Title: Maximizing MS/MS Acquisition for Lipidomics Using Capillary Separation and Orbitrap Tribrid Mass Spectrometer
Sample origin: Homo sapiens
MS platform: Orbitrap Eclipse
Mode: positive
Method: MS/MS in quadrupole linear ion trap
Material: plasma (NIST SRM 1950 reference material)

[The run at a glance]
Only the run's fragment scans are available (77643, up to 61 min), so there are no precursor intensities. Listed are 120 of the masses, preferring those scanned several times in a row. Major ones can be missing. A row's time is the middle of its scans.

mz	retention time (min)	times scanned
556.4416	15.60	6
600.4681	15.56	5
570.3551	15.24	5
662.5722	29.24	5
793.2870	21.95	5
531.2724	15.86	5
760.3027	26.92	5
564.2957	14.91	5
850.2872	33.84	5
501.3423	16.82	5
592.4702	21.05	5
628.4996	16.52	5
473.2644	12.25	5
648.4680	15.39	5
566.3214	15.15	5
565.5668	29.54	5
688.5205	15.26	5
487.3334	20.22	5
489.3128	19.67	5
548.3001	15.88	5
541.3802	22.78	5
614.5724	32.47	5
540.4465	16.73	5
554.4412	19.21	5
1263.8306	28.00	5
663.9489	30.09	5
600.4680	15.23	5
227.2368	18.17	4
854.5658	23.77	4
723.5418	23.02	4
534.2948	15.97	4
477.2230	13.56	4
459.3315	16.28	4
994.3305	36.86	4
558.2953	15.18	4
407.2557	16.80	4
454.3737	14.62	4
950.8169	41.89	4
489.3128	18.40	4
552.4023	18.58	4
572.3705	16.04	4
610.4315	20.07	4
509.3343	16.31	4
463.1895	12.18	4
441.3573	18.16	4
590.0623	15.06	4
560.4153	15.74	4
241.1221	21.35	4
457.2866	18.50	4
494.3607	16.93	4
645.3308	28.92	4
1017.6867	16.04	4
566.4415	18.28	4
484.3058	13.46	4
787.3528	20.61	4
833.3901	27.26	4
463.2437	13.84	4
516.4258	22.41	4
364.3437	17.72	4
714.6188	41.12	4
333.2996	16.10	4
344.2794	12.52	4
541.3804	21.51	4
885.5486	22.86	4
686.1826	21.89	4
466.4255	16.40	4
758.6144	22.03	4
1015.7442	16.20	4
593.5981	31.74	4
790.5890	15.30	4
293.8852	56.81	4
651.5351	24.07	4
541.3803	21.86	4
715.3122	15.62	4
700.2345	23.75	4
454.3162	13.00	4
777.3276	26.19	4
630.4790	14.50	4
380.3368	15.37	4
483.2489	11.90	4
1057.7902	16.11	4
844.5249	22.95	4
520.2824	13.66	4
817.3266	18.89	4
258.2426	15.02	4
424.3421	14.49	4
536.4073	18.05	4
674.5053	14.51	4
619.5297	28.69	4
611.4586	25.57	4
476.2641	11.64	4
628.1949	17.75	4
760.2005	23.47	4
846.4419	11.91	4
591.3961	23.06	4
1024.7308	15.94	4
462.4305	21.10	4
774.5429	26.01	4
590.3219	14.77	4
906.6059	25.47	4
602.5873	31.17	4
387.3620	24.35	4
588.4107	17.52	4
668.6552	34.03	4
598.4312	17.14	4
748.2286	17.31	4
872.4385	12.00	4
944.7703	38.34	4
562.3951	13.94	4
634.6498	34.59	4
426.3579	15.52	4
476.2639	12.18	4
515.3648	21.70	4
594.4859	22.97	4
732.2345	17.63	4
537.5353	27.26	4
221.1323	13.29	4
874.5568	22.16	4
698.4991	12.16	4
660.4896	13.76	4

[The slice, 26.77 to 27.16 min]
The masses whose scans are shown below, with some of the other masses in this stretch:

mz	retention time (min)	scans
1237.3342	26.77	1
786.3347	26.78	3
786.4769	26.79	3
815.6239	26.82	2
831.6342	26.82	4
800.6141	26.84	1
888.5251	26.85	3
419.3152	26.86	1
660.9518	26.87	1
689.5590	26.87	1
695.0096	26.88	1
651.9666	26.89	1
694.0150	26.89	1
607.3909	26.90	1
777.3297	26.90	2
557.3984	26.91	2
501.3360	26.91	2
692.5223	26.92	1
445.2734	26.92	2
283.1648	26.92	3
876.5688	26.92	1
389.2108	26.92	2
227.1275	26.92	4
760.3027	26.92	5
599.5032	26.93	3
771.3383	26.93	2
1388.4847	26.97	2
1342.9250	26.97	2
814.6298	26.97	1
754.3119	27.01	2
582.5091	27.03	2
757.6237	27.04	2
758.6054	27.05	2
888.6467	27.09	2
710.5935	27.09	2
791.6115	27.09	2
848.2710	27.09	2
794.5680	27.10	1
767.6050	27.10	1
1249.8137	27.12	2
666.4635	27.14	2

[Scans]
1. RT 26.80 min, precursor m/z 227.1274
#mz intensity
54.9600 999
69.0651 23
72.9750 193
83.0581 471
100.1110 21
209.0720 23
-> The ion is C12H19O4+. A better scan would help confirm this. Some main peaks are unassigned, so the spectrum may be mixed.

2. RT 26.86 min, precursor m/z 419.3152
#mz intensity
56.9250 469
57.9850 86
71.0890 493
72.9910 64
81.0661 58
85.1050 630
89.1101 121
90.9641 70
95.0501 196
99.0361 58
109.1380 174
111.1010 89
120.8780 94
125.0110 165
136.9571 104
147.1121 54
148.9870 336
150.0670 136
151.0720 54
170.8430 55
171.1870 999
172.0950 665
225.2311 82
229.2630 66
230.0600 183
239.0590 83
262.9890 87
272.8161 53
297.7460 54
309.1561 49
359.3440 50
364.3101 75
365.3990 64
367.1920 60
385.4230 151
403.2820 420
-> Ion formula probably C26H43O4+. Some main peaks are unassigned, so the spectrum may be mixed.

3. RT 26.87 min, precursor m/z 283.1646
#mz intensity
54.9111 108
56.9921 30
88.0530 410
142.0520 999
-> Ion formula probably C14H23N2O4+. A better scan would help confirm this. Estimated probability 0.70.
Ranked candidates for C7H11NO2 [2M+H]+:
0.24 1-morpholin-4-ylprop-2-en-1-one, C=CC(=O)N1CCOCC1
0.76 none of these
Assigned peaks:
142.0520 = C9H6N2+•

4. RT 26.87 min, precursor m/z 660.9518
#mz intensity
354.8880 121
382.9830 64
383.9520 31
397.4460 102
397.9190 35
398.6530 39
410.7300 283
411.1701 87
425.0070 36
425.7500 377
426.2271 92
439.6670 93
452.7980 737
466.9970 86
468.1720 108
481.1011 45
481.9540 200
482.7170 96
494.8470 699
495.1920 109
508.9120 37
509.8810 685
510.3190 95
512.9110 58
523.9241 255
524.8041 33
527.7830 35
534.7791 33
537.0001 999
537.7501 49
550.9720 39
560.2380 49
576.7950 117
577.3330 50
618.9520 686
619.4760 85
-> Reads as inorganic or metal-containing ion. Estimated probability 0.65.

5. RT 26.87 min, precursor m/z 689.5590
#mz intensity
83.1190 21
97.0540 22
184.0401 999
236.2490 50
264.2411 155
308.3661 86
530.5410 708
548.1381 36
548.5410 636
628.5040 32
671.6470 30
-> Ion C38H78N2O6P+, likely [M+H]+ of C38H77N2O6P; structure open. Estimated probability 0.76. Class: Organic phosphoric acids and derivatives.

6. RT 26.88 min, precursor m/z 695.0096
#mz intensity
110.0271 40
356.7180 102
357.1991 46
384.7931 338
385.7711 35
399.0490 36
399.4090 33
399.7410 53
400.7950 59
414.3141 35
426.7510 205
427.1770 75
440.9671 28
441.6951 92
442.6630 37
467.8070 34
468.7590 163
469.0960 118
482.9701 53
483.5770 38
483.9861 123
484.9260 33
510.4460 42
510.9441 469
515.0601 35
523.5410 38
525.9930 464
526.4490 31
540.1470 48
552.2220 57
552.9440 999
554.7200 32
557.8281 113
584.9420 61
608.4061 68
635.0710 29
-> Reads as inorganic or metal-containing ion. Estimated probability 0.65.

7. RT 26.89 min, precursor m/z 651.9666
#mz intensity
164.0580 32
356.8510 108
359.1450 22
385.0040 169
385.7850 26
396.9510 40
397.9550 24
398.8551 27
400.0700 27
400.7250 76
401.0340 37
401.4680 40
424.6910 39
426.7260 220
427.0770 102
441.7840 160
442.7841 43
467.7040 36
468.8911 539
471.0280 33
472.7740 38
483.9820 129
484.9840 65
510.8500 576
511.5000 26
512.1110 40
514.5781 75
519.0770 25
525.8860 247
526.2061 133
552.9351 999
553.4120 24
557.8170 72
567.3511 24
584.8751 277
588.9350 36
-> Reads as inorganic or metal-containing ion. Estimated probability 0.65.

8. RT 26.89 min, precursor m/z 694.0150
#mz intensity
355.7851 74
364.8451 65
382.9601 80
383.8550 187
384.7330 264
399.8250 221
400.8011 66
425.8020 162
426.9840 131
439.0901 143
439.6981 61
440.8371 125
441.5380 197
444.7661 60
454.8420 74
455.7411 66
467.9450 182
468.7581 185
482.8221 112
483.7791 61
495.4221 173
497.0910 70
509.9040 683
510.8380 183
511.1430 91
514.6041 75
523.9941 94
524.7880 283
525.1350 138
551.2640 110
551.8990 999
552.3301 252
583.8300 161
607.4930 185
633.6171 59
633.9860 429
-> Reads as inorganic or metal-containing ion. Estimated probability 0.65.

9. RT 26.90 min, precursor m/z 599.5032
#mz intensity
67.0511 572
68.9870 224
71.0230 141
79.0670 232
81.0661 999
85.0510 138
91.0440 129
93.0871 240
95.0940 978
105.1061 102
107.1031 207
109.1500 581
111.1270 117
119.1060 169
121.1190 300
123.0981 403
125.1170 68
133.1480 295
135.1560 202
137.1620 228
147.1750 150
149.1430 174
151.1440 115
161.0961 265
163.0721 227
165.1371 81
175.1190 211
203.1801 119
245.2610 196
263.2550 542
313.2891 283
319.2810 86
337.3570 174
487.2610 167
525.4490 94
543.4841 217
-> Ion formula probably C39H67O4+.

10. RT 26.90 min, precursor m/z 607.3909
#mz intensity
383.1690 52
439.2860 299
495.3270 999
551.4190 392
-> Ion formula probably C38H56O4P+. A better scan would help confirm this.

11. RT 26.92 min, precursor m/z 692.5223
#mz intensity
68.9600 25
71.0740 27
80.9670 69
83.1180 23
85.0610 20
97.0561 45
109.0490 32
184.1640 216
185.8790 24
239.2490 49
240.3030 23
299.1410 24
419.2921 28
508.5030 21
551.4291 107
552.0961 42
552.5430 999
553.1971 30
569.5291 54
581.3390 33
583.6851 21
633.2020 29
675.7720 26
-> Ion formula probably C37H75NO8P+.

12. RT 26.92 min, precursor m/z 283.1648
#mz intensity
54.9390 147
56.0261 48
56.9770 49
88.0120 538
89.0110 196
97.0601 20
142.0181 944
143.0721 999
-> Ion formula probably C14H23N2O4+. A better scan would help confirm this. Some main peaks are unassigned, so the spectrum may be mixed.

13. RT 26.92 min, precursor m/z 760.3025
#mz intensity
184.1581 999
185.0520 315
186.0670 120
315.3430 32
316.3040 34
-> Ion formula probably C34H50NO18+. Some main peaks are unassigned, so the spectrum may be mixed.

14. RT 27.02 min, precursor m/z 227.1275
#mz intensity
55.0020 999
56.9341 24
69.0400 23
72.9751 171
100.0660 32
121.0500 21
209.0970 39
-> The ion is C12H19O4+. A better scan would help confirm this. Some main peaks are unassigned, so the spectrum may be mixed.

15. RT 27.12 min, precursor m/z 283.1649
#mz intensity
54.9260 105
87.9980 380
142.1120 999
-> Ion formula probably C14H23N2O4+. A better scan would help confirm this. Some main peaks are unassigned, so the spectrum may be mixed.

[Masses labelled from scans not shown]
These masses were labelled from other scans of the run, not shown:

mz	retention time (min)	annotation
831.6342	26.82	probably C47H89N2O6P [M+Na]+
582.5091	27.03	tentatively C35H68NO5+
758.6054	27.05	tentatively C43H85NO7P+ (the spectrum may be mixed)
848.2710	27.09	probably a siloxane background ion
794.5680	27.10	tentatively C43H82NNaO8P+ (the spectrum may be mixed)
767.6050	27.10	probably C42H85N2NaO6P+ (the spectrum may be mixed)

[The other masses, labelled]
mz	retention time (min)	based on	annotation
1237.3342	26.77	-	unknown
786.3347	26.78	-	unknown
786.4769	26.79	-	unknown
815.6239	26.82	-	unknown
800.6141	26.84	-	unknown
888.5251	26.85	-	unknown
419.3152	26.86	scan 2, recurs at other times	tentatively C26H43O4+ (the spectrum may be mixed) (perhaps background, or a peak's tail)
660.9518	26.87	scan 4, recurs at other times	probably an inorganic or metal-containing ion (perhaps background, or a peak's tail)
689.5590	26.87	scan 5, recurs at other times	probably C38H77N2O6P [M+H]+ (perhaps background, or a peak's tail)
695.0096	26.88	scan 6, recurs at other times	probably an inorganic or metal-containing ion (perhaps background, or a peak's tail)
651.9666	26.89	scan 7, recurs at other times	probably an inorganic or metal-containing ion (perhaps background, or a peak's tail)
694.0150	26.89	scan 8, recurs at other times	probably an inorganic or metal-containing ion (perhaps background, or a peak's tail)
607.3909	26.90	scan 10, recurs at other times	tentatively C38H56O4P+ (perhaps background, or a peak's tail)
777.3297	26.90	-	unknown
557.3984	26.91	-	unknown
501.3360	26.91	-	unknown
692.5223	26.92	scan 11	tentatively C37H75NO8P+
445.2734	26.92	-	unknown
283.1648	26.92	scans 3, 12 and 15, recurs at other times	tentatively C14H23N2O4+ (perhaps background, or a peak's tail)
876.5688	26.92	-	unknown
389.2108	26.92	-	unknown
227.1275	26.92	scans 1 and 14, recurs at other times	probably C12H19O4+ (the spectrum may be mixed) (perhaps background, or a peak's tail)
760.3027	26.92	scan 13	tentatively C34H50NO18+ (the spectrum may be mixed)
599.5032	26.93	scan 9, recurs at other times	tentatively C39H67O4+ (perhaps background, or a peak's tail)
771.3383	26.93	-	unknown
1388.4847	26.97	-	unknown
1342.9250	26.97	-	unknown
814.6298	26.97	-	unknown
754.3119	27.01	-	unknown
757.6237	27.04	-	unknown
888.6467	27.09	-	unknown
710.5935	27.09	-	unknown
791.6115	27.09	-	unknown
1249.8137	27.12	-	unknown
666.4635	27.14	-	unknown